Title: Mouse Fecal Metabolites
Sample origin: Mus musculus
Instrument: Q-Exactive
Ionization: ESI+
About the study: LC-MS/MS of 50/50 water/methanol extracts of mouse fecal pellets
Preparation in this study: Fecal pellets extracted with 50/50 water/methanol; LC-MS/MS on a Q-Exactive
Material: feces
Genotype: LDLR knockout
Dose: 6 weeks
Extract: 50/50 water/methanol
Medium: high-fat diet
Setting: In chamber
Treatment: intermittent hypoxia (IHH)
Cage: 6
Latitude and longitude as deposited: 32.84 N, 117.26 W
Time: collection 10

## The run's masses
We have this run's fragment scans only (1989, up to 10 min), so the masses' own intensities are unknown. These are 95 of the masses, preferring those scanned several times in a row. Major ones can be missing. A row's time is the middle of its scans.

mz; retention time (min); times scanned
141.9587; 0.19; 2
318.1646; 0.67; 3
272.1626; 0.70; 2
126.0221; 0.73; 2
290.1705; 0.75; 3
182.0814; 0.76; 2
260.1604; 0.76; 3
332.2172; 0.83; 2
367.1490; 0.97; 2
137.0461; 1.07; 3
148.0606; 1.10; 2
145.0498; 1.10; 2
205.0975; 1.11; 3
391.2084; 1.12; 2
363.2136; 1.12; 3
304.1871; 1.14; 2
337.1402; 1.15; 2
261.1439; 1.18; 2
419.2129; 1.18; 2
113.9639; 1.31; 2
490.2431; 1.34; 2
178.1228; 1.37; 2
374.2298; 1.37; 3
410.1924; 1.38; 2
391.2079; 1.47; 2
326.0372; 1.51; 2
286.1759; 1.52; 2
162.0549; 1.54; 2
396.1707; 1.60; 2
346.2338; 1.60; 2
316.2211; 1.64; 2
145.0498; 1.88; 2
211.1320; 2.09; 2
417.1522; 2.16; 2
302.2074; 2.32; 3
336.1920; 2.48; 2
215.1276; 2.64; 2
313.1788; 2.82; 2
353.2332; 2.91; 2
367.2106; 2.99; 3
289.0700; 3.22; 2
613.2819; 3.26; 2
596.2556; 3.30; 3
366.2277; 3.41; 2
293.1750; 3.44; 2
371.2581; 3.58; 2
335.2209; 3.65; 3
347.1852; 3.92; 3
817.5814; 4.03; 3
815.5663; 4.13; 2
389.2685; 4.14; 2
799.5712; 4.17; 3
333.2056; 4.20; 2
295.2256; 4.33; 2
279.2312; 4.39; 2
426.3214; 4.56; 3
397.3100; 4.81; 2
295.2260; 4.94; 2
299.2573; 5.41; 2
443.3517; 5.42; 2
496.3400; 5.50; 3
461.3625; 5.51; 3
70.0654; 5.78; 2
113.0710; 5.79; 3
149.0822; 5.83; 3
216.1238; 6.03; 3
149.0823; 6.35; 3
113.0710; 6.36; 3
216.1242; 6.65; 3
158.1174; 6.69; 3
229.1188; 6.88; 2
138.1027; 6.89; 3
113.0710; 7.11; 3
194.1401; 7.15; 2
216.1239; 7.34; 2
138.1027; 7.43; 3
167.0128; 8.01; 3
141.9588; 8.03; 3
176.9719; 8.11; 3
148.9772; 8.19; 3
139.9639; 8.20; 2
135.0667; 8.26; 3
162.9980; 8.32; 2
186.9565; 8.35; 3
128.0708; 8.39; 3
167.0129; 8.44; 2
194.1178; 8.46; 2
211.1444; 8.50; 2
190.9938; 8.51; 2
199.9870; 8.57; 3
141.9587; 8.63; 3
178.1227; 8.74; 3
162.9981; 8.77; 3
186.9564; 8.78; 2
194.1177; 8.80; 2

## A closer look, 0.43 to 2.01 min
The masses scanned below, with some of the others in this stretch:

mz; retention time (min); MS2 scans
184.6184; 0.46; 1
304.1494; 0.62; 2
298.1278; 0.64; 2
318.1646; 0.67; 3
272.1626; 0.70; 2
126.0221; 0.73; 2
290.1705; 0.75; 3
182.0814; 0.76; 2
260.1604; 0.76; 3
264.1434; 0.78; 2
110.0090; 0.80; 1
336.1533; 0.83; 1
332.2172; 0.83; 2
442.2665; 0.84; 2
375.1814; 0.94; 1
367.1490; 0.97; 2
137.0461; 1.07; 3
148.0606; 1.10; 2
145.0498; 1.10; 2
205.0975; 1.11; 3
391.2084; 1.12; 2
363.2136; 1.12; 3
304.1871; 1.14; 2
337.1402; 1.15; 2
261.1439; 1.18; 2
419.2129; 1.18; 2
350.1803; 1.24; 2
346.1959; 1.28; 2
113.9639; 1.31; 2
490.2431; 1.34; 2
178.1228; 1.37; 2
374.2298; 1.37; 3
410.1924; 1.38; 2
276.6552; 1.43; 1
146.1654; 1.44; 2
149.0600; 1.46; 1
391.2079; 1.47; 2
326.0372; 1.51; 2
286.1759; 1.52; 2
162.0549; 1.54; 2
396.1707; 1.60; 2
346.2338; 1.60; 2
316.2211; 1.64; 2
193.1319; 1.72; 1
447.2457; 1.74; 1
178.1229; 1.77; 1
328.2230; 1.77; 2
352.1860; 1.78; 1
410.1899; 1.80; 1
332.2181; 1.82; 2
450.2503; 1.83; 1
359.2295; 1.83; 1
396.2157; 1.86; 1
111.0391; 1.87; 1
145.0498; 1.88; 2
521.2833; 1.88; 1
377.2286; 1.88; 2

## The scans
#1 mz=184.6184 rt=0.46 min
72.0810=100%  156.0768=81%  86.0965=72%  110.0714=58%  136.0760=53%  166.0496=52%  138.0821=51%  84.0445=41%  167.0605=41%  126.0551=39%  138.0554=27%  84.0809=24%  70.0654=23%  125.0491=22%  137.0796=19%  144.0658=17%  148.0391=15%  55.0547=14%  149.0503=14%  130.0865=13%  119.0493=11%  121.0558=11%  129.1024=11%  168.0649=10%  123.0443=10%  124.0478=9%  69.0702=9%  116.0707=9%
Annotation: Formula: undetermined. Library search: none.

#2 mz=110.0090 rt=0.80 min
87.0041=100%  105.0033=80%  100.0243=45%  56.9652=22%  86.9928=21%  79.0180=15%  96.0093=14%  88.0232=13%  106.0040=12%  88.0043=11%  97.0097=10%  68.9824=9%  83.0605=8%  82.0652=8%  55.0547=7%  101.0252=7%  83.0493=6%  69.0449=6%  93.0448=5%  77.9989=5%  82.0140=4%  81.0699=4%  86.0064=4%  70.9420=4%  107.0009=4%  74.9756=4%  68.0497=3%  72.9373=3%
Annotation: Likely magnesium adduct ion: MgC3H4NO2+. (p = 0.94)

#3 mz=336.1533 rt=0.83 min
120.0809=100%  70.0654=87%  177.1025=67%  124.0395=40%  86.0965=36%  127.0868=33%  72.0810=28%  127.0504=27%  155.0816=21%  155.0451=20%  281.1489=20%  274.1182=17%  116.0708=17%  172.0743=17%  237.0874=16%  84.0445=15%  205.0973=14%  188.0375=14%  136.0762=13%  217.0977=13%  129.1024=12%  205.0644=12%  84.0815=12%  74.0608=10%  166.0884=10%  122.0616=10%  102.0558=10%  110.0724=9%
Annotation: Ion formula probably C14H23N3NaO5+. Another ion of the same compound would help confirm this. (p = 0.78)

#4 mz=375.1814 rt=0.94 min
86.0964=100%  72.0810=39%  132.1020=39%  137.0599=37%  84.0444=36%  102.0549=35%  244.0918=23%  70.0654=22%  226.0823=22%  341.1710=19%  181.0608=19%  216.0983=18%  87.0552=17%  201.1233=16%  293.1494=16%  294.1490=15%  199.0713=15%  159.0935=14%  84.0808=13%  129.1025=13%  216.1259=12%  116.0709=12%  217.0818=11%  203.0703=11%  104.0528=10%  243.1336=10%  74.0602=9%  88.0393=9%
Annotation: By mass alone: 102.0549 C4H8NO2+, 86.0964 C5H12N+, 84.0444 C4H6NO+, 72.0810 C4H10N+, 70.0654 C4H8N+. Possible markers: 86.0964 (leucine or isoleucine immonium), 84.0444 (glutamate or glutamine fragment), 70.0654 (proline immonium). Formula: undetermined. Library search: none.

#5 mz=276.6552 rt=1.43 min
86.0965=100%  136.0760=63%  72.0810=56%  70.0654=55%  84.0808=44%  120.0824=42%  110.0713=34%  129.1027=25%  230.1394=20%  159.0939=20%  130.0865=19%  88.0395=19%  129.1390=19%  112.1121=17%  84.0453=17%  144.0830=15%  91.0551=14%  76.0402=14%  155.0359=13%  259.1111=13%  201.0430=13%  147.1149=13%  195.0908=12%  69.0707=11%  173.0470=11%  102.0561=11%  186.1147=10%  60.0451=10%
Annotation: By mass alone: 76.0402 C2H6NO2+, 72.0810 C4H10N+, 70.0654 C4H8N+, 69.0707 C5H9+, 60.0451 C2H6NO+. Possible markers: 70.0654 (proline immonium). Formula: undetermined. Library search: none.

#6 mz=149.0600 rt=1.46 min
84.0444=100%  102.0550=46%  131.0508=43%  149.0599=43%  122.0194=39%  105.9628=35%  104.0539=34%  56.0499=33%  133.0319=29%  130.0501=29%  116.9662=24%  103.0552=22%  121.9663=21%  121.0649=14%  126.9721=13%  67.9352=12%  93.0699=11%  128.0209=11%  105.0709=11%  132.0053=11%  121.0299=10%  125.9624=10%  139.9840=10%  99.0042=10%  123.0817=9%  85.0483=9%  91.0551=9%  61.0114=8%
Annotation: Losses from the precursor: CO to 121.0649, C2H4 to 121.0299, CO2 to 105.0709, CH2O2 to 103.0552. Ion formula probably C9H9O2+. Some main peaks are unassigned, so the spectrum may be mixed.

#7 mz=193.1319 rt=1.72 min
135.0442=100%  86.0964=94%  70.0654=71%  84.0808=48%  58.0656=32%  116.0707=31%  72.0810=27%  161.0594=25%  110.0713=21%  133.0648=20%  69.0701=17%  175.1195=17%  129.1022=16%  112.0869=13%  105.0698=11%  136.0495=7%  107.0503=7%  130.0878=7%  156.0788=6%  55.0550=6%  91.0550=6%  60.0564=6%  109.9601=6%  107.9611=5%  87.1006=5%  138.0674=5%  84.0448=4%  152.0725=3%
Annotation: Likely formula C9H18N2O ([M+Na]+, ion C9H18N2NaO+). Another ion of the same compound would help confirm this. (p = 0.77)

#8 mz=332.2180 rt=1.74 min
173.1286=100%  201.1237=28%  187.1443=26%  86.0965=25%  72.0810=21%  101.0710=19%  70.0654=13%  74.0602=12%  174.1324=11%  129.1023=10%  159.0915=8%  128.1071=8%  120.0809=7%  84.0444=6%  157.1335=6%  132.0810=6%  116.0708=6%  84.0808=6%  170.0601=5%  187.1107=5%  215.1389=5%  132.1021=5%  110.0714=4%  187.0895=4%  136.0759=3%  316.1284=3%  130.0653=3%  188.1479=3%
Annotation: Fragment formulas: 201.1237 C9H17N2O3+, 187.1443 C9H19N2O2+, 173.1286 C8H17N2O2+, 86.0965 C5H12N+. Likely formula C15H29N3O5 ([M+H]+, ion C15H30N3O5+). (p = 0.95).
Structure candidates for C15H29N3O5 [M+H]+, most likely first: Thr-Val-Leu, CC(C)CC(NC(=O)C(NC(=O)C(N)C(C)O)C(C)C)C(=O)O: 0.20 | Thr-Val-Ile, CCC(C)C(NC(=O)C(NC(=O)C(N)C(C)O)C(C)C)C(=O)O: 0.14 | other: 0.66

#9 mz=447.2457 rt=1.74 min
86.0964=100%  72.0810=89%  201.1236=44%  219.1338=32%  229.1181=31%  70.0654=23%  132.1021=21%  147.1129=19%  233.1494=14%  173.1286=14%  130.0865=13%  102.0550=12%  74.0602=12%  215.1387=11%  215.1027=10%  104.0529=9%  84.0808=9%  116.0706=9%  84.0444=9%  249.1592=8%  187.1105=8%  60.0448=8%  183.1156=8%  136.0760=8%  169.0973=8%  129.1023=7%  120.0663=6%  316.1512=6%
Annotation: Fragment formulas: 86.0964 C5H12N+, 72.0810 C4H10N+. Ion formula probably C19H35N4O8+. (p = 0.63)

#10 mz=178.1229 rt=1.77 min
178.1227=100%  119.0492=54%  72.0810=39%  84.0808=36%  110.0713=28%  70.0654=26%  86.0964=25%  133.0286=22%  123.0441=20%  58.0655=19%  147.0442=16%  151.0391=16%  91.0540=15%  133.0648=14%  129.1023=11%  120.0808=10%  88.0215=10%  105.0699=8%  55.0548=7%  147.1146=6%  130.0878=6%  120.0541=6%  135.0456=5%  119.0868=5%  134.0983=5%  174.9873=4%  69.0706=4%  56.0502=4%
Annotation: Losses from the precursor: C2H7N to 133.0648, C3H9N to 119.0492. Peaks explained: 119.0492 C8H7O+, 86.0964 C5H12N+, 84.0808 C5H10N+, 72.0810 C4H10N+, 70.0654 C4H8N+, 58.0655 C3H8N+. Likely formula C11H15NO ([M+H]+, ion C11H16NO+). (p = 0.83).
Structure candidates for C11H15NO [M+H]+, most likely first: (3,3-dimethyl-2H-1-benzofuran-2-yl)methanamine, CC1(C)c2ccccc2OC1CN: 0.15 | 1-methyl-3-(phenoxymethyl)azetidine, CN1CC(COc2ccccc2)C1: 0.11 | N-methyl-2-(phenoxymethyl)cyclopropan-1-amine, CNC1CC1COc1ccccc1: 0.08 | other: 0.66

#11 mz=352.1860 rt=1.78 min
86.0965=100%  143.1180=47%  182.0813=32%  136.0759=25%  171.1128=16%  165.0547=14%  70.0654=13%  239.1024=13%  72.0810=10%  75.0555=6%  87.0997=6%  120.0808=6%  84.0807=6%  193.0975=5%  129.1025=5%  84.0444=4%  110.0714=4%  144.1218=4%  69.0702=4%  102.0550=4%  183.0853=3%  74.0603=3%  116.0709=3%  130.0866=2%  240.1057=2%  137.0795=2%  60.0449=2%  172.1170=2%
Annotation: Assigned product ions: 182.0813 C9H12NO3+, 143.1180 C7H15N2O+, 136.0759 C8H10NO+, 86.0965 C5H12N+. Likely formula C17H25N3O5 ([M+H]+, ion C17H26N3O5+). (p = 1.00).
Structure candidates for C17H25N3O5 [M+H]+, most likely first: Gly-Leu-Tyr, CC(C)CC(NC(=O)CN)C(=O)NC(Cc1ccc(O)cc1)C(=O)O: 0.07 | Gly-Ile-Tyr, CCC(C)C(NC(=O)CN)C(=O)NC(Cc1ccc(O)cc1)C(=O)O: 0.06 | Ile-Gly-Tyr, CCC(C)C(N)C(=O)NCC(=O)NC(Cc1ccc(O)cc1)C(=O)O: 0.06 | Leu-Gly-Tyr, CC(C)CC(N)C(=O)NCC(=O)NC(Cc1ccc(O)cc1)C(=O)O: 0.05 | other: 0.76

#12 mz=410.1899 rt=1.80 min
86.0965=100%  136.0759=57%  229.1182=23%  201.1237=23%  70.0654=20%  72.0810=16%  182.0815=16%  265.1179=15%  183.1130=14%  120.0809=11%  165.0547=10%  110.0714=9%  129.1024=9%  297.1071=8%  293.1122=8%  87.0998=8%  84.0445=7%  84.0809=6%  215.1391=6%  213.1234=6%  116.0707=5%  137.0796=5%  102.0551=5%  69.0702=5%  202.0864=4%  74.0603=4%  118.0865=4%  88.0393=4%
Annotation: Fragment formulas: 229.1182 C10H17N2O4+, 136.0759 C8H10NO+, 86.0965 C5H12N+. [M+H]+ of C19H27N3O7; a weak lead is Ile-Asp-Tyr, CCC(C)C(N)C(=O)NC(CC(=O)O)C(=O)NC(Cc1ccc(O)cc1)C(=O)O or something close to it. (p = 0.52).
Structure candidates for C19H27N3O7 [M+H]+, most likely first: Ile-Asp-Tyr, CCC(C)C(N)C(=O)NC(CC(=O)O)C(=O)NC(Cc1ccc(O)cc1)C(=O)O: 0.37 | Leu-Asp-Tyr, CC(C)CC(N)C(=O)NC(CC(=O)O)C(=O)NC(Cc1ccc(O)cc1)C(=O)O: 0.08 | other: 0.55

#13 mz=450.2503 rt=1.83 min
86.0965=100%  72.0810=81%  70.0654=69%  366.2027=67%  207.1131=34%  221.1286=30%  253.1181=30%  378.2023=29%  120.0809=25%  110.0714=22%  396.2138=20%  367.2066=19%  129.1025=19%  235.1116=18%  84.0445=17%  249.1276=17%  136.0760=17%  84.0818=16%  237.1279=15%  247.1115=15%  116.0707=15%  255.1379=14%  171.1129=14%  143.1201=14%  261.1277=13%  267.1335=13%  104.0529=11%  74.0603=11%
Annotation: By mass alone: 120.0809 C8H10N+, 86.0965 C5H12N+, 84.0445 C4H6NO+, 72.0810 C4H10N+, 70.0654 C4H8N+. Possible markers: 120.0809 (phenylalanine immonium), 86.0965 (leucine or isoleucine immonium), 84.0445 (glutamate or glutamine fragment). Formula: undetermined. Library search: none.

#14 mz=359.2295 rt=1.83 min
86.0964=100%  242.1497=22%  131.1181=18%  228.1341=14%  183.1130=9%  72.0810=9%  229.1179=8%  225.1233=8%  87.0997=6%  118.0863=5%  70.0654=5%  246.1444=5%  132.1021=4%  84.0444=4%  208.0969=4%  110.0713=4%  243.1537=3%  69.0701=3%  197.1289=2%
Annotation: Peaks explained: 242.1497 C11H20N3O3+, 86.0964 C5H12N+. [M+H]+ of C16H30N4O5; a weak lead is Ile-Gln-Val, CCC(C)C(N)C(=O)NC(CCC(N)=O)C(=O)NC(C(=O)O)C(C)C or something close to it. (p = 0.52). Class: Carboxylic acids and derivatives.
Structure candidates for C16H30N4O5 [M+H]+, most likely first: Ile-Gln-Val, CCC(C)C(N)C(=O)NC(CCC(N)=O)C(=O)NC(C(=O)O)C(C)C: 0.38 | Leu-Gln-Val, CC(C)CC(N)C(=O)NC(CCC(N)=O)C(=O)NC(C(=O)O)C(C)C: 0.11 | other: 0.51

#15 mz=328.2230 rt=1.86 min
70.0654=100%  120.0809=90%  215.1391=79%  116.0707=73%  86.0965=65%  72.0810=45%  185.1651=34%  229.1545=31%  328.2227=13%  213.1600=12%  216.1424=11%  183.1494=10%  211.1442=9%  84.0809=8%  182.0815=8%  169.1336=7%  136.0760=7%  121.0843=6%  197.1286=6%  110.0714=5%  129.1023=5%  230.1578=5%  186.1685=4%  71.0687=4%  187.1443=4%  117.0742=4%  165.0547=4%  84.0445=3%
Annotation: Fragments: 215.1391 C10H19N2O3+, 120.0809 C8H10N+, 116.0707 C5H10NO2+, 70.0654 C4H8N+. Likely formula C16H29N3O4 ([M+H]+, ion C16H30N3O4+). (p = 1.00). Class: Carboxylic acids and derivatives.
Structure candidates for C16H29N3O4 [M+H]+, most likely first: Ile-Val-Pro, CCC(C)C(N)C(=O)NC(C(=O)N1CCCC1C(=O)O)C(C)C: 0.09 | Ile-Pro-Val, CCC(C)C(N)C(=O)N1CCCC1C(=O)NC(C(=O)O)C(C)C: 0.07 | Val-Ile-Pro, CCC(C)C(NC(=O)C(N)C(C)C)C(=O)N1CCCC1C(=O)O: 0.03 | other: 0.81

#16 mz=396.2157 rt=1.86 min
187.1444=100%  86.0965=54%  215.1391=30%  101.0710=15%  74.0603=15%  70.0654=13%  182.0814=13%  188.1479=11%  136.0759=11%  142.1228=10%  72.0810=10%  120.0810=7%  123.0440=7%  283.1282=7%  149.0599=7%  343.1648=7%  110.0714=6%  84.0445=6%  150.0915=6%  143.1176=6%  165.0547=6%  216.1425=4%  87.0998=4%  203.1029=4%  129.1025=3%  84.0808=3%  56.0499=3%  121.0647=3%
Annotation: Assigned product ions: 215.1391 C10H19N2O3+, 187.1444 C9H19N2O2+, 101.0710 C4H9N2O+, 86.0965 C5H12N+, 74.0603 C3H8NO+, 70.0654 C4H8N+. Likely formula C19H29N3O6 ([M+H]+, ion C19H30N3O6+). (p = 0.99). Class: Polypeptides.
Structure candidates for C19H29N3O6 [M+H]+, most likely first: Leu-Thr-Tyr, CC(C)CC(N)C(=O)NC(C(=O)NC(Cc1ccc(O)cc1)C(=O)O)C(C)O: 0.05 | Thr-Ile-Tyr, CCC(C)C(NC(=O)C(N)C(C)O)C(=O)NC(Cc1ccc(O)cc1)C(=O)O: 0.03 | Ile-Thr-Tyr, CCC(C)C(N)C(=O)NC(C(=O)NC(Cc1ccc(O)cc1)C(=O)O)C(C)O: 0.03 | other: 0.89

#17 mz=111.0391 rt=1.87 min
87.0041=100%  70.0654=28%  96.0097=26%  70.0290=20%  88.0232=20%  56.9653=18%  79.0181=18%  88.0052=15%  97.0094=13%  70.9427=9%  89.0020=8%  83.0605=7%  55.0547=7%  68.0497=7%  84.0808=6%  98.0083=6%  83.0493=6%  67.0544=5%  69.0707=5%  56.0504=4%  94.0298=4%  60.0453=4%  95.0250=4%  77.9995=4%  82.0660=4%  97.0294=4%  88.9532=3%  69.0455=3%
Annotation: Formula: undetermined. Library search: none.

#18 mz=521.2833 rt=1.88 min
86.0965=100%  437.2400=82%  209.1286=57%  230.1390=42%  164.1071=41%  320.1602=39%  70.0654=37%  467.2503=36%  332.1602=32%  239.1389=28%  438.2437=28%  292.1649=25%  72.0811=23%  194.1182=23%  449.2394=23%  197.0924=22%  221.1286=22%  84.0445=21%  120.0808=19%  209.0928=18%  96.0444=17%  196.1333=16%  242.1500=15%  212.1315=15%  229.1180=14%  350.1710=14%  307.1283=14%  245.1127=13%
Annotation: Losses from the precursor: 3 H2O to 467.2503. By mass alone: 120.0808 C8H10N+, 86.0965 C5H12N+, 84.0445 C4H6NO+, 72.0811 C4H10N+, 70.0654 C4H8N+. Possible markers: 120.0808 (phenylalanine immonium), 86.0965 (leucine or isoleucine immonium), 84.0445 (glutamate or glutamine fragment). Formula: undetermined. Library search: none.

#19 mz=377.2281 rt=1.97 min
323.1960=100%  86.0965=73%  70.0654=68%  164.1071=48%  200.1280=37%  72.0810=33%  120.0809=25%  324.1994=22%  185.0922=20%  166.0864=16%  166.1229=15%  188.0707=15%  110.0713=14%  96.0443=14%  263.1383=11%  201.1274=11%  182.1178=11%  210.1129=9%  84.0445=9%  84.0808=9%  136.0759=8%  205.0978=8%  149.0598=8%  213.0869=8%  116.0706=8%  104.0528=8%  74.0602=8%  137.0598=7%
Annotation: Losses from the precursor: 3 H2O to 323.1960. Assigned product ions: 323.1960 C17H27N2O4+, 86.0965 C5H12N+. Likely formula C17H32N2O7 ([M+H]+, ion C17H33N2O7+). (p = 0.86)

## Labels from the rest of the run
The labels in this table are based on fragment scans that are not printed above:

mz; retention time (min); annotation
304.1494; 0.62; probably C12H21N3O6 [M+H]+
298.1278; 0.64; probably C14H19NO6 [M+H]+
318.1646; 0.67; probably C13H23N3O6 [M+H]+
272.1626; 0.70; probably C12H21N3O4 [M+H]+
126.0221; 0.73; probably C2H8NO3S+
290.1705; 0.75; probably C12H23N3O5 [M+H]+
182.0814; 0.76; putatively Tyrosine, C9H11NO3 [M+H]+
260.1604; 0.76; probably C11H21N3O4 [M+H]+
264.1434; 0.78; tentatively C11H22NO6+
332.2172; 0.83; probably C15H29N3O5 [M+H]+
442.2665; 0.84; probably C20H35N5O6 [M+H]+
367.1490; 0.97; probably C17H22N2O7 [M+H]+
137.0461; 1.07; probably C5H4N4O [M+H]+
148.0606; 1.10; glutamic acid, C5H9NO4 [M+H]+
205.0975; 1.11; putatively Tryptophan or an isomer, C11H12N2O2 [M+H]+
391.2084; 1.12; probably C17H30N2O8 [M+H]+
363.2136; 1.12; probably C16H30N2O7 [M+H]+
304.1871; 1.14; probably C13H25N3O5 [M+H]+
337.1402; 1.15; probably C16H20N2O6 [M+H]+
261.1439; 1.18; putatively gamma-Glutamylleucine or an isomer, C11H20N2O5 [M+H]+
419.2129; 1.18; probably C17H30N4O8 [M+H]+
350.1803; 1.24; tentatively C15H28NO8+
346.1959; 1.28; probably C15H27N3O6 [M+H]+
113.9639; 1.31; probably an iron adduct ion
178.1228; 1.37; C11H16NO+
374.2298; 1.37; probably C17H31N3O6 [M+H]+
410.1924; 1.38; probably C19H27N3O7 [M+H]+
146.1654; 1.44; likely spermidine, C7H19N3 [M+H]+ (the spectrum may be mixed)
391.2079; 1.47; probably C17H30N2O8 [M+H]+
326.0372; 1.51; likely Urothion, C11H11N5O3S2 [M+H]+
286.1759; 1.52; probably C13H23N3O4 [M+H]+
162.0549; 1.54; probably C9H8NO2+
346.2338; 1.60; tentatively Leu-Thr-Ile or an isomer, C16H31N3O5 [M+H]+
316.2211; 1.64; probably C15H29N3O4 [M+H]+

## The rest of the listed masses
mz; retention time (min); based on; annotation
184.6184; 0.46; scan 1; no label
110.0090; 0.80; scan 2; probably a magnesium adduct ion
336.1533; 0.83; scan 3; tentatively C14H23N3NaO5+
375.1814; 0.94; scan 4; no label
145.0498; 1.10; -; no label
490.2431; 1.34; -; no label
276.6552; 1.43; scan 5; no label
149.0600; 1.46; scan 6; tentatively C9H9O2+ (the spectrum may be mixed)
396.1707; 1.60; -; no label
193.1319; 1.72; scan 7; probably C9H18N2O [M+Na]+
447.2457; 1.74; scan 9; tentatively C19H35N4O8+
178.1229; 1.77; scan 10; probably C11H15NO [M+H]+
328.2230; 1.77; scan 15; probably C16H29N3O4 [M+H]+
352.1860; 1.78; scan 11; probably C17H25N3O5 [M+H]+
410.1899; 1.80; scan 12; tentatively Ile-Asp-Tyr or an isomer, C19H27N3O7 [M+H]+
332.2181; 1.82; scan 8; probably C15H29N3O5 [M+H]+
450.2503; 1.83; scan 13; no label
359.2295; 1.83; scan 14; tentatively Ile-Gln-Val or an isomer, C16H30N4O5 [M+H]+
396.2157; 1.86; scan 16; probably C19H29N3O6 [M+H]+
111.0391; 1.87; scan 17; no label
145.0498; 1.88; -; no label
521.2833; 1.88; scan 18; no label
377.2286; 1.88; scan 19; probably C17H32N2O7 [M+H]+